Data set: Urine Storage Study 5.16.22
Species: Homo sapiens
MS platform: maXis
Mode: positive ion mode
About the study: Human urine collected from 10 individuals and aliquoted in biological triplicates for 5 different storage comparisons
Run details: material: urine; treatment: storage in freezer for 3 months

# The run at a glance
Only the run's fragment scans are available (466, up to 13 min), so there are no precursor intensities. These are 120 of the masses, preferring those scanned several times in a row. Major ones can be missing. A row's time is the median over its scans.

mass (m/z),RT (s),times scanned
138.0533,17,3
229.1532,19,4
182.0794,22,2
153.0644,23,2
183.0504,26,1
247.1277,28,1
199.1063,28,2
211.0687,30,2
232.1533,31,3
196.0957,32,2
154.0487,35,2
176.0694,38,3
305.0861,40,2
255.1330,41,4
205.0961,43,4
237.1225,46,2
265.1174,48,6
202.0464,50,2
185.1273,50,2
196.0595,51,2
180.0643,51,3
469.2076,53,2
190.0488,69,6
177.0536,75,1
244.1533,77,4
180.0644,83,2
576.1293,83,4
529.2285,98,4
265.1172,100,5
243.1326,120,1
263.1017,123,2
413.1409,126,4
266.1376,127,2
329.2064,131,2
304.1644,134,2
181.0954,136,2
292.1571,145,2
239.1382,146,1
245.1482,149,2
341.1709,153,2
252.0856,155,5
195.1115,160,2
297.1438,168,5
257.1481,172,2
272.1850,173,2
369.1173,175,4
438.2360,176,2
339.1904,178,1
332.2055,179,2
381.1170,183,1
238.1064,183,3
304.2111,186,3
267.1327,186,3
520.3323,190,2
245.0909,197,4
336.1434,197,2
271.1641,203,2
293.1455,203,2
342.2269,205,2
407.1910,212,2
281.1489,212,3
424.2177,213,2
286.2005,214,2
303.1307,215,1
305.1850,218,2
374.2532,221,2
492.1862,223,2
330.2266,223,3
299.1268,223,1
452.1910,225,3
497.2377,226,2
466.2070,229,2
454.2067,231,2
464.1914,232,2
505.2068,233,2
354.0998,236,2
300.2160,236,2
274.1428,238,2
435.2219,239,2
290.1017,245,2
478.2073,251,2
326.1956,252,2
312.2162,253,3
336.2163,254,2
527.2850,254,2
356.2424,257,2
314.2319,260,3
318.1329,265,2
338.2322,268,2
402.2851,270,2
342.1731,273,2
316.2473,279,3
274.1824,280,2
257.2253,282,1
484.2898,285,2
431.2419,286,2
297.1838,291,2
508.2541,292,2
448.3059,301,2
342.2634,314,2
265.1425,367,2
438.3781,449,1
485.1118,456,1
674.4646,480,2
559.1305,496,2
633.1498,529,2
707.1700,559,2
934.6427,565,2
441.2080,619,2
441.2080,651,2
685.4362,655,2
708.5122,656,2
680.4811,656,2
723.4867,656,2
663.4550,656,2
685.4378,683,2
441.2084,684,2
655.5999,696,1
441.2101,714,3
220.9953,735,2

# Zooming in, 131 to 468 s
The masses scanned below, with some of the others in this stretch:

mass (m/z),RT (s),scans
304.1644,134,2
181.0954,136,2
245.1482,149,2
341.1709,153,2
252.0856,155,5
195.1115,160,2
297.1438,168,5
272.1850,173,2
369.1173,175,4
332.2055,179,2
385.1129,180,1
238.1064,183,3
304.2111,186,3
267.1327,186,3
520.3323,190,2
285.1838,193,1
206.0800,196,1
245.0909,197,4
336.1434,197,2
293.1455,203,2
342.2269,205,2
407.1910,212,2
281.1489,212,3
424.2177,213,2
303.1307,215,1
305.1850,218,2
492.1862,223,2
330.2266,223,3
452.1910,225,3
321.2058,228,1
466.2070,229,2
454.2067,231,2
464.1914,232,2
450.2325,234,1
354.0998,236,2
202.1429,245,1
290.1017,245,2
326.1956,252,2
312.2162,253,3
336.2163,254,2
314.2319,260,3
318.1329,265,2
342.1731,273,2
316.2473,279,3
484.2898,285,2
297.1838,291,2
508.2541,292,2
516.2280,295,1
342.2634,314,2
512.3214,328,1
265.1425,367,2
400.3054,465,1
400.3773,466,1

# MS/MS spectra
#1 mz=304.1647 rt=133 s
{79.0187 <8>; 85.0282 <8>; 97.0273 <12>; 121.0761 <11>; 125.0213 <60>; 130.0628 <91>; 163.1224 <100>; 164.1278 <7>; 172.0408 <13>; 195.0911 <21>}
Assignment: Ranked ion formulas (unconfirmed): C16H22N3O3+, score 0.65. Top candidate: [M+H]+ of C16H21N3O3. Under C16H22N3O3+: assigned product ions: 195.0911 C13H11N2+, 163.1224 C10H15N2+, 130.0628 C9H8N+, 125.0213 C6H5O3+, 121.0761 C7H9N2+, 97.0273 C5H5O2+, 85.0282 C4H5O2+.

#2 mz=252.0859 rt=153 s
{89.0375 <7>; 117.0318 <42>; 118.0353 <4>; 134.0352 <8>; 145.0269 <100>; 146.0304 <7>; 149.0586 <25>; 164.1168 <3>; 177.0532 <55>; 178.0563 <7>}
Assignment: The ion is C12H14NO5+.
Peak formulas, by exact mass:
177.0532 C10H9O3+ (C2H5NO2 lost)
149.0586 C9H9O2+ (C3H5NO3 lost)
145.0269 C9H5O2+ (C3H9NO3 lost)
117.0318 C8H5O+ (C4H9NO4 lost)
89.0375 C7H5+ (C5H9NO5 lost)

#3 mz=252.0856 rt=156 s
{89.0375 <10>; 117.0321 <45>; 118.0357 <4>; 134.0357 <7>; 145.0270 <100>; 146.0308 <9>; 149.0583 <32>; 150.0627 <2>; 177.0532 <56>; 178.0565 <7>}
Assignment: The ion is C12H14NO5+.
Peak formulas, by exact mass:
177.0532 C10H9O3+ (C2H5NO2 lost)
149.0583 C9H9O2+ (C3H5NO3 lost)
145.0270 C9H5O2+ (C3H9NO3 lost)
117.0321 C8H5O+ (C4H9NO4 lost)
89.0375 C7H5+ (C5H9NO5 lost)

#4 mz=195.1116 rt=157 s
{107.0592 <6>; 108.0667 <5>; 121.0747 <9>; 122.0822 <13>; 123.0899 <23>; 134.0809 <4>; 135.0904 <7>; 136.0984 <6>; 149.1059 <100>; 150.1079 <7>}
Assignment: C10H15N2O2+; most likely C10H14N2O2 as [M+H]+. No structure assigned.
Ranked candidates for C10H14N2O2 [M+H]+:
0.10 4-(5,6-dimethylpyrazin-2-yl)butanoic acid, Cc1ncc(CCCC(=O)O)nc1C
0.07 Cc1cnc(C)c(CCCC(=O)O)n1 (in silico)
0.04 Cc1cnc(CCCC(=O)O)c(C)n1 (in silico)
0.79 other
Peak formulas, by exact mass:
149.1059 C9H13N2+ (CH2O2 lost)
135.0904 C8H11N2+ (C2H4O2 lost)
123.0899 C7H11N2+ (C3H4O2 lost)
121.0747 C7H9N2+ (C3H6O2 lost)
107.0592 C6H7N2+ (C4H8O2 lost)

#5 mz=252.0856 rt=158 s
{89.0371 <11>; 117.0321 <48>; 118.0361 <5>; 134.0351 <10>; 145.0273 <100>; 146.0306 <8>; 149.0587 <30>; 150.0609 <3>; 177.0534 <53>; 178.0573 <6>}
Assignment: The ion is C12H14NO5+.
Peak formulas, by exact mass:
177.0534 C10H9O3+ (C2H5NO2 lost)
149.0587 C9H9O2+ (C3H5NO3 lost)
145.0273 C9H5O2+ (C3H9NO3 lost)
117.0321 C8H5O+ (C4H9NO4 lost)
89.0371 C7H5+ (C5H9NO5 lost)

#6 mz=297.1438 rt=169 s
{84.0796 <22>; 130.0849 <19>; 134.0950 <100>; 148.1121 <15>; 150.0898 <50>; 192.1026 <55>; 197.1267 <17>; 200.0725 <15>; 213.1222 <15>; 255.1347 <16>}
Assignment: C14H21N2O5+; most likely C14H20N2O5 as [M+H]+. No structure assigned. Class: Carboxylic acids and derivatives.
Peak formulas, by exact mass:
213.1222 C10H17N2O3+ (C4H4O2 lost)
197.1267 C10H17N2O2+ (C4H4O3 lost)
150.0898 C9H12NO+ (C5H9NO4 lost)
134.0950 C9H12N+ (C5H9NO5 lost)
130.0849 C6H12NO2+ (C8H9NO3 lost)
84.0796 C5H10N+

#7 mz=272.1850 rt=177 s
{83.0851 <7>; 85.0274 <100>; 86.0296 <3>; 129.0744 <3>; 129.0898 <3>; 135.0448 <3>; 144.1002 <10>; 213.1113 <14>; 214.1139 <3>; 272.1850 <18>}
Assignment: Lipid: CAR 7:1 (C14H25NO4, [M+H]+).
Peak formulas, by exact mass:
272.1850 C14H26NO4+ precursor
213.1113 C11H17O4+ (C3H9N lost)
144.1002 C7H14NO2+ (C7H12O2 lost)
85.0274 C4H5O2+ (C10H21NO2 lost)
83.0851 C6H11+ (C8H15NO4 lost)

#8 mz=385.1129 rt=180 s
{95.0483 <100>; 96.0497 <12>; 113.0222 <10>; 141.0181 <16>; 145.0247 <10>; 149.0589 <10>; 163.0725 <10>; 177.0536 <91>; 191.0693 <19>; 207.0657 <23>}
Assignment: C17H21O10+; most likely C17H20O10 as [M+H]+. No structure assigned.
Peak formulas, by exact mass:
191.0693 C11H11O3+ (C6H10O7 lost)
177.0536 C10H9O3+
163.0725 C10H11O2+
149.0589 C9H9O2+
141.0181 C6H5O4+
113.0222 C5H5O3+
95.0483 C6H7O+

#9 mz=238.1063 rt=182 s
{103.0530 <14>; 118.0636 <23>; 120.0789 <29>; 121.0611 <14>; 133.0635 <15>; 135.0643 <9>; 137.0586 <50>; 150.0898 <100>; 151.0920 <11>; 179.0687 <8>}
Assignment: C12H16NO4+; most likely C12H15NO4 as [M+H]+. No structure assigned.
Peak formulas, by exact mass:
179.0687 C10H11O3+ (C2H5NO lost)
150.0898 C9H12NO+ (C3H4O3 lost)
137.0586 C8H9O2+ (C4H7NO2 lost)
135.0643 C5H11O4+ (C7H5N lost)
133.0635 C9H9O+ (C3H7NO3 lost)
120.0789 C8H10N+ (C4H6O4 lost)
118.0636 C8H8N+ (C4H8O4 lost)
103.0530 C8H7+ (C4H9NO4 lost)

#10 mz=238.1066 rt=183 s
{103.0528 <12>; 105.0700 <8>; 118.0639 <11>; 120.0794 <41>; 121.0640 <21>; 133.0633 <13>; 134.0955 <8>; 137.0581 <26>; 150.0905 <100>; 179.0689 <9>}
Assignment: C12H16NO4+; most likely C12H15NO4 as [M+H]+. No structure assigned. Class: Carboxylic acids and derivatives.
Peak formulas, by exact mass:
179.0689 C10H11O3+ (C2H5NO lost)
150.0905 C9H12NO+ (C3H4O3 lost)
137.0581 C8H9O2+ (C4H7NO2 lost)
134.0955 C9H12N+ (C3H4O4 lost)
133.0633 C9H9O+ (C3H7NO3 lost)
121.0640 C8H9O+ (C4H7NO3 lost)
120.0794 C8H10N+ (C4H6O4 lost)
118.0639 C8H8N+ (C4H8O4 lost)
105.0700 C8H9+ (C4H7NO4 lost)
103.0528 C8H7+ (C4H9NO4 lost)

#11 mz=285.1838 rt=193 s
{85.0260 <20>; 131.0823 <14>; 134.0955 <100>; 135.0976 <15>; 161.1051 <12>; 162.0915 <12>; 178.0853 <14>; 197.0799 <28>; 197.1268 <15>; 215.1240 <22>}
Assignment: The ion is C19H25O2+. This scan alone may not settle the call. Much of the strong signal is not assigned to this ion.

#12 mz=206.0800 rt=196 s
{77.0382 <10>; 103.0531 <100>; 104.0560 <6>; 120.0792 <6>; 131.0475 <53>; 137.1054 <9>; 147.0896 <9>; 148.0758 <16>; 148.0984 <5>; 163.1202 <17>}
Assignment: Tentative composition C11H12NO3+. This spectrum alone may not be enough to confirm it.
Peak formulas, by exact mass:
131.0475 C9H7O+ (C2H5NO2 lost)
120.0792 C8H10N+ (C3H2O3 lost)
103.0531 C8H7+ (C3H5NO3 lost)
77.0382 C6H5+ (C5H7NO3 lost)

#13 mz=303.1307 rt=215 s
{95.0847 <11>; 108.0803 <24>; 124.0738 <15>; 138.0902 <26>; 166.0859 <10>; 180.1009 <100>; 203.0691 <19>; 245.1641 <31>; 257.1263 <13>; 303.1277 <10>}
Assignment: C14H20N2NaO4+; most likely C14H20N2O4 as [M+Na]+. No structure assigned. Another ion of the same compound would help confirm this.
Peak formulas, by exact mass:
303.1277 C14H20N2NaO4+ precursor
203.0691 C12H11O3+
180.1009 C10H14NO2+ (C4H6NNaO2 lost)
166.0859 C9H12NO2+ (C5H8NNaO2 lost)
138.0902 C8H12NO+ (C6H8NNaO3 lost)
124.0738 C7H10NO+ (C7H10NNaO3 lost)
108.0803 C7H10N+ (C7H10NNaO4 lost)
95.0847 C7H11+

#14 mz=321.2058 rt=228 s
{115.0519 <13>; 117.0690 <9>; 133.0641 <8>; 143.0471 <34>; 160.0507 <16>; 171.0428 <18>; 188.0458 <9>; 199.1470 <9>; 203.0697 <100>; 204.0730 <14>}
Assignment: By mass alone: 117.0690 C9H9+.

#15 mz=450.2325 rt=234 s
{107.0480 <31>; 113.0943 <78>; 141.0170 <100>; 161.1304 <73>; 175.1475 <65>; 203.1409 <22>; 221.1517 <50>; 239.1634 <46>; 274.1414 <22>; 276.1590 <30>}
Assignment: C20H36NO10+; most likely C20H32O10 as [M+NH4]+. No structure assigned.
Peak formulas, by exact mass:
239.1634 C14H23O3+
221.1517 C14H21O2+
203.1409 C14H19O+
175.1475 C13H19+
161.1304 C12H17+
141.0170 C6H5O4+
113.0943 C7H13O+
107.0480 C7H7O+

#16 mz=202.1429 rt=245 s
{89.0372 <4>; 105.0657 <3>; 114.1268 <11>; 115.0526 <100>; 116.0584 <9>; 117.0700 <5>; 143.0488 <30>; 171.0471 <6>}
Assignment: C10H20NO3+; most likely C10H19NO3 as [M+H]+. No structure assigned. Much of the strong signal is not assigned to this ion.

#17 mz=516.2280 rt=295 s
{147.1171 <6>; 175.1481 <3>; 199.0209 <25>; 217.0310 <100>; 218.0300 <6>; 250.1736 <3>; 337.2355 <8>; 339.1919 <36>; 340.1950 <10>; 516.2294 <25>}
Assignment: C26H36NaO9+; most likely C26H36O9 as [M+Na]+. No structure assigned. The selected precursor is its M+1 isotope peak.

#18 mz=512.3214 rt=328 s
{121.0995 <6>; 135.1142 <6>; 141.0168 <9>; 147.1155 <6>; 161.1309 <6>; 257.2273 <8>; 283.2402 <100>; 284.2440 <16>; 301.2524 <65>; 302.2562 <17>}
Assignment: C27H46NO8+; most likely C27H42O8 as [M+NH4]+. No structure assigned. Class: Steroids and steroid derivatives. This scan alone may not settle the call.
Ranked candidates for C27H42O8 [M+NH4]+:
0.17 CC(=O)C1CCC2C3CCC4CC(OC5OC(C(=O)O)C(O)C(O)C5O)CCC4(C)C3CCC12C (in silico)
0.83 other
Peak formulas, by exact mass:
283.2402 C21H31+
161.1309 C12H17+
147.1155 C11H15+
141.0168 C6H5O4+
135.1142 C10H15+
121.0995 C9H13+

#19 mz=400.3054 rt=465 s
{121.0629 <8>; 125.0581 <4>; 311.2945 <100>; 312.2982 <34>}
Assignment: Tentative composition C22H42NO5+.

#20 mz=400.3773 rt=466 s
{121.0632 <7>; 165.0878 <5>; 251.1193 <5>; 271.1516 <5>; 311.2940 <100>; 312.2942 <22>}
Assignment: Tentative composition C24H50NO3+.
Peak formulas, by exact mass:
311.2940 C20H39O2+ (C4H11NO lost)
121.0632 C8H9O+

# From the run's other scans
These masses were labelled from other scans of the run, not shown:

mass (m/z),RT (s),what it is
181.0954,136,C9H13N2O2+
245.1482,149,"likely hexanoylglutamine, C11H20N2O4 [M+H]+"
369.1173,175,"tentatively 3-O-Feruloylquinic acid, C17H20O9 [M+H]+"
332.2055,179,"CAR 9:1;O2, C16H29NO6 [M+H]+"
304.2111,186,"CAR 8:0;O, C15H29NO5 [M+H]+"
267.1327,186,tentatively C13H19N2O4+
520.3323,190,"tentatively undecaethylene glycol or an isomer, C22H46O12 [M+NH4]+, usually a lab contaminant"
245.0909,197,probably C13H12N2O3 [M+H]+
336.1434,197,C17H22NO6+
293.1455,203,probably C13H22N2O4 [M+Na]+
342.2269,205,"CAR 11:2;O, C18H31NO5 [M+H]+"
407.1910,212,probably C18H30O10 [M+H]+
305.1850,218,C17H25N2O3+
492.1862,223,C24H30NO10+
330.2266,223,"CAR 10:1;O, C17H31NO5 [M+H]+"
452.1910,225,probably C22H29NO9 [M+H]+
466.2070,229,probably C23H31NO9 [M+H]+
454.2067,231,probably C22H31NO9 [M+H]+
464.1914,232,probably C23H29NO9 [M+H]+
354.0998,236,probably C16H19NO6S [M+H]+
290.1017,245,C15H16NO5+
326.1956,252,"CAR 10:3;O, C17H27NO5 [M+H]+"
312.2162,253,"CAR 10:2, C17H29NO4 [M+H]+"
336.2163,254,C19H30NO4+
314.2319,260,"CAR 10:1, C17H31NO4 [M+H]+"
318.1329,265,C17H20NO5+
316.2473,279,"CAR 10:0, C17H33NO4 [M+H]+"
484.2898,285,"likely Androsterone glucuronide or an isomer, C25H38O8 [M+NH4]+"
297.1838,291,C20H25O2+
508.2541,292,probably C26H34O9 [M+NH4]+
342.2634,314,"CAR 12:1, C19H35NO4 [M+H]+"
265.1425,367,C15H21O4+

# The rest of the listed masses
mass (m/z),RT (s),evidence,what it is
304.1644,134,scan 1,unknown
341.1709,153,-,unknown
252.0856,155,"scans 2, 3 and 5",C12H14NO5+
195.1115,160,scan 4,probably C10H14N2O2 [M+H]+
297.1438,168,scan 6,probably C14H20N2O5 [M+H]+
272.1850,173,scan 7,"CAR 7:1, C14H25NO4 [M+H]+"
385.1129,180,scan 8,probably C17H20O10 [M+H]+
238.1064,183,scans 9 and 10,probably C12H15NO4 [M+H]+
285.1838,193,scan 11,probably C19H25O2+ (the spectrum may be mixed)
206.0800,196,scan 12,tentatively C11H12NO3+
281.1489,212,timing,probably [M+H]+ of the molecule that gives 303.1307 (C14H20N2O4)
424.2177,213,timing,probably [M+NH4]+ of the molecule that gives 407.1910 (C18H30O10)
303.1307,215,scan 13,probably C14H20N2O4 [M+Na]+
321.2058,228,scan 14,unknown
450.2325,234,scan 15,probably C20H32O10 [M+NH4]+
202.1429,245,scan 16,probably C10H19NO3 [M+H]+ (the spectrum may be mixed)
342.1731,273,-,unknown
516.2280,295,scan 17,perhaps an isotope peak of C26H36NaO9+
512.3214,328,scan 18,probably C27H42O8 [M+NH4]+
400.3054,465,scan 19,tentatively C22H42NO5+
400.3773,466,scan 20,tentatively C24H50NO3+

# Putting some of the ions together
- At 212 s, 2 masses probably come from one molecule, C18H30O10: 407.1910 [M+H]+ and 424.2177 [M+NH4]+.
- At 215 s, 2 masses probably come from one molecule, C14H20N2O4: 303.1307 [M+Na]+ and 281.1489 [M+H]+.